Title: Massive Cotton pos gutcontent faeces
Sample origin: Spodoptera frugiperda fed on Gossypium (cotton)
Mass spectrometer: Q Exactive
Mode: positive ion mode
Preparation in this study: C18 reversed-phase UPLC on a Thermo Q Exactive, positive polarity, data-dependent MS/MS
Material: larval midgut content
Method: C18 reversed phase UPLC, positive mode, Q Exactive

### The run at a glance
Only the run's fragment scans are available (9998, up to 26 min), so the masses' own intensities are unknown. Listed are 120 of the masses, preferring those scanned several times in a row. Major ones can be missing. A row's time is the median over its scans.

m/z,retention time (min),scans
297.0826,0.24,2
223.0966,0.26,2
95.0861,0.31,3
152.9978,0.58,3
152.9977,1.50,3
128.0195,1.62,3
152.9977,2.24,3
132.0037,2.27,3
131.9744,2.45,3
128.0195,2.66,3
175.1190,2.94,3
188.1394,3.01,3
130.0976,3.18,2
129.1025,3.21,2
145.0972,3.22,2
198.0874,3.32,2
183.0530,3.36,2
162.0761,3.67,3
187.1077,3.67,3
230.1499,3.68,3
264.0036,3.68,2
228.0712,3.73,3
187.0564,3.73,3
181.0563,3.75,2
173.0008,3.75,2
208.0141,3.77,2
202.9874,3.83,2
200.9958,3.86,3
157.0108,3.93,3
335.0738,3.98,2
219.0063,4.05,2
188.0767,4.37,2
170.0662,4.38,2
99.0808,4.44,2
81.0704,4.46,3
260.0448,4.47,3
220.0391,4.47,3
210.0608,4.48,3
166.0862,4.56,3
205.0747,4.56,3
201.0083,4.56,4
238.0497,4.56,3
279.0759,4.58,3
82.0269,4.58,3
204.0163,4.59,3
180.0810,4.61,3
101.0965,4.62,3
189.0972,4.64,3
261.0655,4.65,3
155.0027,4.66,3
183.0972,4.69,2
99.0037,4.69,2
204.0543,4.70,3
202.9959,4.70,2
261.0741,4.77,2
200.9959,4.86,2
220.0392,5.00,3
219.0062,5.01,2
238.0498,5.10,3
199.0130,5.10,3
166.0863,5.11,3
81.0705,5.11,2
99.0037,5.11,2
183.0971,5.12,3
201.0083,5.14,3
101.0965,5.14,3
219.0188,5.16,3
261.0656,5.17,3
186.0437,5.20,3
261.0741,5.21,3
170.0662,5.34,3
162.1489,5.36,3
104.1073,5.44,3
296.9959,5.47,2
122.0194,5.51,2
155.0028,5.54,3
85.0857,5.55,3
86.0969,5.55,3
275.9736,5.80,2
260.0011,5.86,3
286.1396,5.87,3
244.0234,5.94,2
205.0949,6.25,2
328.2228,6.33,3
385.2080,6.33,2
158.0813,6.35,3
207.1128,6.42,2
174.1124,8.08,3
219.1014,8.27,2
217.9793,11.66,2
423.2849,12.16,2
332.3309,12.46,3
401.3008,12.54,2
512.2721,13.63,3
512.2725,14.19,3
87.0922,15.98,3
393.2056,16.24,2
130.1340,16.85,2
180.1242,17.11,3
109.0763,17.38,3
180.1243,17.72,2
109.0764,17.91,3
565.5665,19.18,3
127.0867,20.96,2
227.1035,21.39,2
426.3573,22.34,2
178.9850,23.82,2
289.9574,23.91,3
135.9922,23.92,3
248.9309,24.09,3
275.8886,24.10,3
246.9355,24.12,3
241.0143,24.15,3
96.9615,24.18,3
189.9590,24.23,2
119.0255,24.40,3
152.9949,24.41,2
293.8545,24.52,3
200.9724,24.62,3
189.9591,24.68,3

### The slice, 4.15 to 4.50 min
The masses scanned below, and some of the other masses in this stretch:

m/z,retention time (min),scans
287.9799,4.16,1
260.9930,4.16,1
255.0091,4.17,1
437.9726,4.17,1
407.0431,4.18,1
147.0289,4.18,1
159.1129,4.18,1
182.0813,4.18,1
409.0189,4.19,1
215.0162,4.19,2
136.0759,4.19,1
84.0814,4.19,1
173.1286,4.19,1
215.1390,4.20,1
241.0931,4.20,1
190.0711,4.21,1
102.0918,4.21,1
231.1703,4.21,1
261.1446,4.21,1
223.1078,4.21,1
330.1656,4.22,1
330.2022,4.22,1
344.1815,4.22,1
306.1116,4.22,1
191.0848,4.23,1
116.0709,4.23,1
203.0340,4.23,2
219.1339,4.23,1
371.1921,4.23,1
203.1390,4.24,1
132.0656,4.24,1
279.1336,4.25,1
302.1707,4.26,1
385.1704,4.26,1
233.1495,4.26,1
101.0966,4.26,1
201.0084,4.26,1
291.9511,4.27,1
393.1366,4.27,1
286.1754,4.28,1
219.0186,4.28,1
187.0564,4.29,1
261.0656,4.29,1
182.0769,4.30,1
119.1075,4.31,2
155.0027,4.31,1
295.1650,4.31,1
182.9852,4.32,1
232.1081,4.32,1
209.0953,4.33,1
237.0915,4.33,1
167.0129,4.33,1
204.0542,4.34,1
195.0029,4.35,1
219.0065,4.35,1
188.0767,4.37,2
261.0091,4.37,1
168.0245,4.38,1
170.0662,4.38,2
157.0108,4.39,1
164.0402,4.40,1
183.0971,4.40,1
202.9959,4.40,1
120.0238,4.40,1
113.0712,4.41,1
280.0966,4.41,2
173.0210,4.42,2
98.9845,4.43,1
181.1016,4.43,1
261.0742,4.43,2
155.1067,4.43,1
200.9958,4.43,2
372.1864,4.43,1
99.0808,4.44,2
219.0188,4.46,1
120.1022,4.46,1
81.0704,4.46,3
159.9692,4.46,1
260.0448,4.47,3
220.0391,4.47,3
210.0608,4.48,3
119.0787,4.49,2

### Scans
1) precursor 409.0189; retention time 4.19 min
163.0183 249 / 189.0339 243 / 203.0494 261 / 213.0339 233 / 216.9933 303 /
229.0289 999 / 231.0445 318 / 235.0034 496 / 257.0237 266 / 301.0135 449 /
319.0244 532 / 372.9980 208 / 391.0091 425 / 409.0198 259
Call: Likely metal adduct ion. Confidence 0.76.

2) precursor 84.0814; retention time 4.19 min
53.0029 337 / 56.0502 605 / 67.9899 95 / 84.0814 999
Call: Losses from the precursor: C2H4 to 56.0502. Best ion formula, uncertain: C5H10N+. Confidence 0.81.
Chance of each structure for C5H9N [M+H]+:
Pentanenitrile, CCCCC#N (0.14)
2-Methylbutyronitrile, CCC(C)C#N (0.04)
1-methyl-1-azaspiro[2.2]pentane, CN1CC12CC2 (0.03)
none of these (0.79)

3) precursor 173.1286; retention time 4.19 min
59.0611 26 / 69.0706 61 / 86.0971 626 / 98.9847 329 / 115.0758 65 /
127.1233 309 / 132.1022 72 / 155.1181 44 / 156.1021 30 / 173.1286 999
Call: Composition C8H17N2O2+; not identified further. Confidence 1.00. Likely class: Carboxylic acids and derivatives. Possibly formed in the source.

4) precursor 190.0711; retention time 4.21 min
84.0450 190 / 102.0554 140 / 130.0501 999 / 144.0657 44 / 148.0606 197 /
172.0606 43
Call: [M+H]+ of N-acetyl-dl-glutamic acid (C7H11NO5); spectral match. CC(O)=NC(CCC(=O)O)C(=O)O. (Carboxylic acids and derivatives)

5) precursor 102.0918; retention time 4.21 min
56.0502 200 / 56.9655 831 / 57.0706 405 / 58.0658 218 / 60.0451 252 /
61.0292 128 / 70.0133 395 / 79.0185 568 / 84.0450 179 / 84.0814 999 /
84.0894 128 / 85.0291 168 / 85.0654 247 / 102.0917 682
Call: Losses from the precursor: NH3 to 85.0654, H2O to 84.0814, C3H6 to 60.0451, CH3NO to 57.0706. Best ion formula, uncertain: C5H12NO+.

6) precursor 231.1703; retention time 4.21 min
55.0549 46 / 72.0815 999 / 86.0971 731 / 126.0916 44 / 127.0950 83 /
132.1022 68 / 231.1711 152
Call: Putatively ValylIsoleucine (C11H22N2O3, [M+H]+): CCC(C)C(NC(=O)C(N)C(C)C)C(=O)O No standard was run, so an isomer is possible. Compound class: Organic acids and derivatives / Carboxylic acids and derivatives.

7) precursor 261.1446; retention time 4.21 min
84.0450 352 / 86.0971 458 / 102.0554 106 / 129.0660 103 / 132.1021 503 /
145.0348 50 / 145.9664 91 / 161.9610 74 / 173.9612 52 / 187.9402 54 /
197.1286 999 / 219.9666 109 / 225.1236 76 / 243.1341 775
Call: Ion C11H21N2O5+, likely [M+H]+ of C11H20N2O5; structure open. Confidence 0.97. Likely class: Carboxylic acids and derivatives.
Chance of each structure for C11H20N2O5 [M+H]+:
Glu-Leu, CC(C)CC(NC(=O)C(N)CCC(=O)O)C(=O)O (0.50)
glutamylisoleucine, CCC(C)C(NC(=O)C(N)CCC(=O)O)C(=O)O (0.06)
none of these (0.44)

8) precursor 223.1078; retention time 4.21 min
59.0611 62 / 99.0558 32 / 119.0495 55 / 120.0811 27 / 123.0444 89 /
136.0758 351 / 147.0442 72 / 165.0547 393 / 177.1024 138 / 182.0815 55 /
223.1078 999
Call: Ion C11H15N2O3+, likely [M+H]+ of C11H14N2O3; structure open. Confidence 0.99. Likely class: Carboxylic acids and derivatives.
Chance of each structure for C11H14N2O3 [M+H]+:
CC(=N)NC(Cc1ccc(O)cc1)C(=O)O (in silico) (0.11)
none of these (0.89)

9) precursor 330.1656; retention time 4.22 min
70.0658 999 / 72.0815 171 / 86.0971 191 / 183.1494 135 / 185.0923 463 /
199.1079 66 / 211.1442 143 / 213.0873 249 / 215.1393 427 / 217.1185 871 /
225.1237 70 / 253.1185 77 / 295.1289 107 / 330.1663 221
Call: Losses from the precursor: H2O + NH3 to 295.1289. Tentatively Asp-Pro-Val, CC(C)C(NC(=O)C1CCCN1C(=O)C(N)CC(=O)O)C(=O)O or a related isomer (C14H23N3O6, [M+H]+). Confidence 0.51.
Chance of each structure for C14H23N3O6 [M+H]+:
Asp-Pro-Val, CC(C)C(NC(=O)C1CCCN1C(=O)C(N)CC(=O)O)C(=O)O (0.41)
none of these (0.59)

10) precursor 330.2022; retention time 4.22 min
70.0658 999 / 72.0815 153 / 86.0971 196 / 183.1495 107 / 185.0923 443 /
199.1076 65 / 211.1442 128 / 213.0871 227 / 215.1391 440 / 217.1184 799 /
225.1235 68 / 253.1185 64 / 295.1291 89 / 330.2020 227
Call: Tentatively Ile-Pro-Thr, CCC(C)C(N)C(=O)N1CCCC1C(=O)NC(C(=O)O)C(C)O or a related isomer (C15H27N3O5, [M+H]+). Confidence 0.50.

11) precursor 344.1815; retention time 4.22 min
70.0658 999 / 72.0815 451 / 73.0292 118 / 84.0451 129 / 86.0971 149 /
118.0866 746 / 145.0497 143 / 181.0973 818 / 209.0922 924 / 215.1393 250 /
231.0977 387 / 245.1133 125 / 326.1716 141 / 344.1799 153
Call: Losses from the precursor: H2O to 326.1716, C5H7NO3 to 215.1393. Tentatively Glu-Pro-Val, CC(C)C(NC(=O)C1CCCN1C(=O)C(N)CCC(=O)O)C(=O)O or a related isomer (C15H25N3O6, [M+H]+). Confidence 0.50.
Chance of each structure for C15H25N3O6 [M+H]+:
Glu-Pro-Val, CC(C)C(NC(=O)C1CCCN1C(=O)C(N)CCC(=O)O)C(=O)O (0.12)
none of these (0.88)

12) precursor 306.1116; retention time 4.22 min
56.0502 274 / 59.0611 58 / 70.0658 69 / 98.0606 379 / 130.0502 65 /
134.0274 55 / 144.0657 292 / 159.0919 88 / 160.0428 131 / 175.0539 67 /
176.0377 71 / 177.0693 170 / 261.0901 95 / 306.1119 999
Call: Ion C11H20N3O5S+, likely [M+H]+ of C11H19N3O5S; structure open. Confidence 0.85. Likely class: Carboxylic acids and derivatives.

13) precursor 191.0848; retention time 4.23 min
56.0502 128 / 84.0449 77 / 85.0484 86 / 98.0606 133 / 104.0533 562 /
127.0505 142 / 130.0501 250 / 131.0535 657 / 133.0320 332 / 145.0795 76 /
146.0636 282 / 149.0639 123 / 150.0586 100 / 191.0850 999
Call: Ion C7H15N2O2S+, likely [M+H]+ of C7H14N2O2S; structure open. Confidence 0.75. Likely class: Carboxylic acids and derivatives.
Chance of each structure for C7H14N2O2S [M+H]+:
2-(1-aminoethylideneamino)-4-methylsulfanylbutanoic acid, CSCCC(N=C(C)N)C(=O)O (0.20)
none of these (0.80)

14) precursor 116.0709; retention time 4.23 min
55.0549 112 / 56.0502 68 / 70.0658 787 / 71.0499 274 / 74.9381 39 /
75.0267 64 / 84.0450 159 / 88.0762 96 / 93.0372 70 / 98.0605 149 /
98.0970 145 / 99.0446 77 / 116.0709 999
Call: Composition C5H10NO2+; not identified further. Confidence 1.00.

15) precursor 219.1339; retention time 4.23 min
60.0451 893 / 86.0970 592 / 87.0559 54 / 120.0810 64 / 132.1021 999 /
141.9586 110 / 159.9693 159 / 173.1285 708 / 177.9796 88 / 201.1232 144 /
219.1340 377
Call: Serylleucine, C9H18N2O4, [M+H]+, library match (level 2). SMILES CC(C)CC(NC(=O)C(N)CO)C(=O)O Stereochemistry is not determined. Belongs to Organic acids and derivatives > Carboxylic acids and derivatives.

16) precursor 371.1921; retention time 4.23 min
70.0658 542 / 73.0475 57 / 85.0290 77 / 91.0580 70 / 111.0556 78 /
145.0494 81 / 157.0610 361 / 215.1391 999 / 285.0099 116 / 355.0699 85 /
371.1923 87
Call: Best ion formula, uncertain: C16H27N4O6+. Confidence 0.70.

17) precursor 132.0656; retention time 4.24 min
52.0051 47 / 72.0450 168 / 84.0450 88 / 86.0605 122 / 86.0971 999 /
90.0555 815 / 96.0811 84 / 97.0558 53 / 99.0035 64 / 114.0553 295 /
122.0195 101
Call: Losses from the precursor: H2O to 114.0553, C2H2O to 90.0555, CH2O2 to 86.0605, C2H4O2 to 72.0450. Ion C5H10NO3+, likely [M+H]+ of C5H9NO3; structure open. Confidence 0.97. Likely class: Carboxylic acids and derivatives.
Chance of each structure for C5H9NO3 [M+H]+:
N-Acetyl-beta-alanine, CC(=O)NCCC(=O)O (0.25)
N-acetylalanine, CC(=O)NC(C)C(=O)O (0.24)
N-acetyl-2-hydroxypropanamide, CC(=O)NC(=O)C(C)O (0.04)
none of these (0.47)

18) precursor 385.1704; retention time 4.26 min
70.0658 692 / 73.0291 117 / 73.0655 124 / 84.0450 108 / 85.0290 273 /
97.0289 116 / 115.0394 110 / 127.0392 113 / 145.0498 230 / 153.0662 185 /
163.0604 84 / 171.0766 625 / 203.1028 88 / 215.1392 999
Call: By mass alone: 171.0766 C7H11N2O3+, 153.0662 C7H9N2O2+, 85.0290 C4H5O2+, 73.0655 C4H9O+, 70.0658 C4H8N+. Often a marker: 70.0658 (proline immonium); isomers are possible.

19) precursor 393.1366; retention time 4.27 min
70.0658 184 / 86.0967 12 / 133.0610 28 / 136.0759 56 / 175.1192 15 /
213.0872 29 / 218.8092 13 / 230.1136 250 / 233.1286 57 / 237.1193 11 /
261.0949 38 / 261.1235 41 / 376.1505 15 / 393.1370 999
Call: Losses from the precursor: C5H8O4 to 261.0949. By mass alone: 136.0759 C8H10NO+, 70.0658 C4H8N+. Often a marker: 136.0759 (tyrosine immonium), 70.0658 (proline immonium); isomers are possible.

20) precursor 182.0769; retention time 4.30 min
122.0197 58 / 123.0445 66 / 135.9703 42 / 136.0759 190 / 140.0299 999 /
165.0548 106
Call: Losses from the precursor: C3H6 to 140.0299.

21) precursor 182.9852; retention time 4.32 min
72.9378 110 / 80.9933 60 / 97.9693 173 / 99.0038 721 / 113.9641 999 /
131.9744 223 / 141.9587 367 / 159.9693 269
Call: Likely inorganic or metal-containing ion. Confidence 0.80.

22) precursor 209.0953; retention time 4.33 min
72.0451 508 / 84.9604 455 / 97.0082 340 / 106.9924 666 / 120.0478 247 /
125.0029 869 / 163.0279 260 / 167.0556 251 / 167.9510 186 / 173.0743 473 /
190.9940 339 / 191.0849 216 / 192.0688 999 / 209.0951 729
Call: Losses from the precursor: NH3 to 192.0688, H2O to 191.0849, 2 H2O to 173.0743. Best ion formula, uncertain: C7H17N2O3S+. This ion alone may not settle the call. Confidence 0.64.

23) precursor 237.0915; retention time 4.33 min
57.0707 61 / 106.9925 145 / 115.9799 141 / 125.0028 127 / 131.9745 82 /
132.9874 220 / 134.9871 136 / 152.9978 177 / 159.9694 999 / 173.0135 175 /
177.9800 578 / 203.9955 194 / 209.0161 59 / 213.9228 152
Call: By mass alone: 57.0707 C4H9+.

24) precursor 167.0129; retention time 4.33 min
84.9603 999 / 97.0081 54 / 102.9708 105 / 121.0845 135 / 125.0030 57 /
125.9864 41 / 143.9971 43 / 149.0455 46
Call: Probably not a sample metabolite as such: calcium adduct ion, CaC5H7N2O2+. Confidence 0.51.

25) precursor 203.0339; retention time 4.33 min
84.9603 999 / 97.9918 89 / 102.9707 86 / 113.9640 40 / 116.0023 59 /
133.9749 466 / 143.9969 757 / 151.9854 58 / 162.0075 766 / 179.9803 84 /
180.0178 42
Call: Probably not a sample metabolite as such: calcium adduct ion, CaC5H11N2O4+. Confidence 0.66.

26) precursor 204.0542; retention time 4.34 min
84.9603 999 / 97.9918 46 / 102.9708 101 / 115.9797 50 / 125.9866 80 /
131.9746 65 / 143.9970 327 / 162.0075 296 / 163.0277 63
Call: Probably not a sample metabolite as such: calcium adduct ion, CaC7H13N2ONa+. Confidence 0.70.

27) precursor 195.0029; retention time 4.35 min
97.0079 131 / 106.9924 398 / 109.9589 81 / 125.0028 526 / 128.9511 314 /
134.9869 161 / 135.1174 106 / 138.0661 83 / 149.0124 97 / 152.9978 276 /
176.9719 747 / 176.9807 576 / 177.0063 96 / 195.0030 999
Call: Best ion formula, uncertain: C3H9NaO6P+. This ion alone may not settle the call. Some main peaks are unassigned, so the spectrum may be mixed.

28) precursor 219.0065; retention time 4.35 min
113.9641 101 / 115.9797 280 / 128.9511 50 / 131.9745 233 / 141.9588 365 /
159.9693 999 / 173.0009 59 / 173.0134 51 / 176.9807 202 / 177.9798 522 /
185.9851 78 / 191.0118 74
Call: Likely inorganic or metal-containing ion. Confidence 0.80.

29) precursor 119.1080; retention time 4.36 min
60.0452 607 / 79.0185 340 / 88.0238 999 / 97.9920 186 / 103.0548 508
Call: By mass alone: 60.0452 C2H6NO+.

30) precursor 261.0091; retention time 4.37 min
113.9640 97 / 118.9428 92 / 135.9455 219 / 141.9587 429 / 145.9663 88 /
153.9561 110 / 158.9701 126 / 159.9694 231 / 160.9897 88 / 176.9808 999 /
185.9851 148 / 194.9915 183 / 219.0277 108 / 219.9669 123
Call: Likely inorganic or metal-containing ion. Confidence 0.80.

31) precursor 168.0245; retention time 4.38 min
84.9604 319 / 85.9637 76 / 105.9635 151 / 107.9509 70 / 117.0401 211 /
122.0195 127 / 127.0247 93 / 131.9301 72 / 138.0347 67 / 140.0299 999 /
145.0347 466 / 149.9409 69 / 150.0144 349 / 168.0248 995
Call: Losses from the precursor: H2O to 150.0144, CO to 140.0299, CH2O2 to 122.0195.

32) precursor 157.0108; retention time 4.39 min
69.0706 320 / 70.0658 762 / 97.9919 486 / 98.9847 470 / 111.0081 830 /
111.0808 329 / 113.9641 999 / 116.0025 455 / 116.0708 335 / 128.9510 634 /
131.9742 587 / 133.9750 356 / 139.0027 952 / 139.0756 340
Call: No confident match or formula.

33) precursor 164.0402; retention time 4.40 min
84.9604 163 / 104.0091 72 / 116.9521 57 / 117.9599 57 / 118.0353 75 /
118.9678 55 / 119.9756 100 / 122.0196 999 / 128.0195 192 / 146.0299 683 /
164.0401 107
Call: Losses from the precursor: H2O to 146.0299, 2 H2O to 128.0195.

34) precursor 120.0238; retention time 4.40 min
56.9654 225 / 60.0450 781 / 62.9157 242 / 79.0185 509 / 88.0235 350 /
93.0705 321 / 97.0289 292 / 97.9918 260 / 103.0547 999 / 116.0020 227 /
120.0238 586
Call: By mass alone: 60.0450 C2H6NO+.

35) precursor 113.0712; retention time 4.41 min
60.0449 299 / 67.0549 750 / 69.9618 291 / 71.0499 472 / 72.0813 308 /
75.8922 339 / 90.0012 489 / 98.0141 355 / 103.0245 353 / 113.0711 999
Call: Ion C5H9N2O+, likely [M+H]+ of C5H8N2O; structure open.

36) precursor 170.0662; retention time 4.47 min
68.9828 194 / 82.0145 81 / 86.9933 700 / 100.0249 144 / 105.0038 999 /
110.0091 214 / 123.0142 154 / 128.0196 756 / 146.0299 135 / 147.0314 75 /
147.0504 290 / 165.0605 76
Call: Probably not a sample metabolite as such: magnesium adduct ion, MgC6H12NO3+. Confidence 0.86.

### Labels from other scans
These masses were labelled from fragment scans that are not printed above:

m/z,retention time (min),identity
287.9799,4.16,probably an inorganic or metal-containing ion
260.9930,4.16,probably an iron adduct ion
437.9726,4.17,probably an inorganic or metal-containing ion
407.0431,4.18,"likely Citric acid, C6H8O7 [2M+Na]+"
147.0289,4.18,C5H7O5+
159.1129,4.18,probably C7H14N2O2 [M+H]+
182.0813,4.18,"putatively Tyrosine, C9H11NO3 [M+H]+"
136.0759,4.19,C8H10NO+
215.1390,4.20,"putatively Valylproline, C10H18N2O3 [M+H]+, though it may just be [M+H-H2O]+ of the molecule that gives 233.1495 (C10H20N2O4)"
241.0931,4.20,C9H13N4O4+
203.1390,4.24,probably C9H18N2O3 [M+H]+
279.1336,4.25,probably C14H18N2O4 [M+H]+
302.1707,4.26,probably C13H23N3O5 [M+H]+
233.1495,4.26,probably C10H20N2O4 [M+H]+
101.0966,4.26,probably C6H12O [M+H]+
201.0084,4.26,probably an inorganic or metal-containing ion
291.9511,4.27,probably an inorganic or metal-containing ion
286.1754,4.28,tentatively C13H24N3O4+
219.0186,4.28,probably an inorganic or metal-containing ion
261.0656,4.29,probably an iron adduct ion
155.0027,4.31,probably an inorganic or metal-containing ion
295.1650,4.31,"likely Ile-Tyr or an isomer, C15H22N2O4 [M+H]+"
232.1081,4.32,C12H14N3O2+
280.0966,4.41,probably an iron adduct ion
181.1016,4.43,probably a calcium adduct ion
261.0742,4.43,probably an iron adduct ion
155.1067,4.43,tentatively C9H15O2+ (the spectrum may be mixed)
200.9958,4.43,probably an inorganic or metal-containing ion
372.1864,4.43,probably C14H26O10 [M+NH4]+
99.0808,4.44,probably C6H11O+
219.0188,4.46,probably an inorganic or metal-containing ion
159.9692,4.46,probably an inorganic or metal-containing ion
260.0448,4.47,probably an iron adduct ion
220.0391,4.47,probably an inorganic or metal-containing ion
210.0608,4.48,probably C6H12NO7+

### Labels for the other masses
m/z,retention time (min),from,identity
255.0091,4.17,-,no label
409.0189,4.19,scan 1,probably a metal adduct ion
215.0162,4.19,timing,probably [M+Na]+ of the molecule that gives 407.0431 (likely Citric acid)
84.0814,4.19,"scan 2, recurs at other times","tentatively C5H10N+ (perhaps background, or a peak's tail)"
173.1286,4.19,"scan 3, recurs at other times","C8H17N2O2+ (perhaps background, or a peak's tail)"
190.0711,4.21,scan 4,"putatively N-acetyl-dl-glutamic acid, C7H11NO5 [M+H]+"
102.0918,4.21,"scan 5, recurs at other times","tentatively C5H12NO+ (perhaps background, or a peak's tail)"
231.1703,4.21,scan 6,"putatively ValylIsoleucine or an isomer, C11H22N2O3 [M+H]+"
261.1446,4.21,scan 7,probably C11H20N2O5 [M+H]+
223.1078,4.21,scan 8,probably C11H14N2O3 [M+H]+
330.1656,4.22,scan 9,"tentatively Asp-Pro-Val or an isomer, C14H23N3O6 [M+H]+"
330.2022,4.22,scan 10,"tentatively Ile-Pro-Thr or an isomer, C15H27N3O5 [M+H]+"
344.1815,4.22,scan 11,"tentatively Glu-Pro-Val or an isomer, C15H25N3O6 [M+H]+"
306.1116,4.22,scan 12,probably C11H19N3O5S [M+H]+
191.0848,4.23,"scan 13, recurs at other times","probably C7H14N2O2S [M+H]+ (perhaps background, or a peak's tail)"
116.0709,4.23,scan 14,C5H10NO2+
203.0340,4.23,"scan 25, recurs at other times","probably a calcium adduct ion (perhaps background, or a peak's tail)"
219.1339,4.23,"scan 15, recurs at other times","putatively Serylleucine or an isomer, C9H18N2O4 [M+H]+ (perhaps background, or a peak's tail)"
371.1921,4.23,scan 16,tentatively C16H27N4O6+
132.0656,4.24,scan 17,probably C5H9NO3 [M+H]+
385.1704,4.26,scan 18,no label
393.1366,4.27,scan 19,no label
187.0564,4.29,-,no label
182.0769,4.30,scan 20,no label
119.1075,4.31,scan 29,no label
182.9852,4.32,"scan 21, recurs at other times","probably an inorganic or metal-containing ion (perhaps background, or a peak's tail)"
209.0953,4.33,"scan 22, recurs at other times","tentatively C7H17N2O3S+ (perhaps background, or a peak's tail)"
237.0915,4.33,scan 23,no label
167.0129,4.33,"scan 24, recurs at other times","probably a calcium adduct ion (perhaps background, or a peak's tail)"
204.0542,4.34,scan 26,probably a calcium adduct ion
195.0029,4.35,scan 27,tentatively C3H9NaO6P+ (the spectrum may be mixed)
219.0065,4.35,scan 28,probably an inorganic or metal-containing ion
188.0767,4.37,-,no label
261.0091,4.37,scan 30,probably an inorganic or metal-containing ion
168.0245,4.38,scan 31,no label
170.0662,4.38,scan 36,probably a magnesium adduct ion
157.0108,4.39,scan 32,no label
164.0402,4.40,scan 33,no label
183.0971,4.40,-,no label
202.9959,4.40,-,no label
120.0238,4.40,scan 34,no label
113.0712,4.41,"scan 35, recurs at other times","probably C5H8N2O [M+H]+ (perhaps background, or a peak's tail)"
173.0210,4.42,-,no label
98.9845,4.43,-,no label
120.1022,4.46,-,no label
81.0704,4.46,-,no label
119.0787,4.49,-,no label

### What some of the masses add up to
- At 4.18 min, 2 masses probably come from one molecule, likely Citric acid (C6H8O7): 407.0431 [2M+Na]+ and 215.0162 [M+Na]+.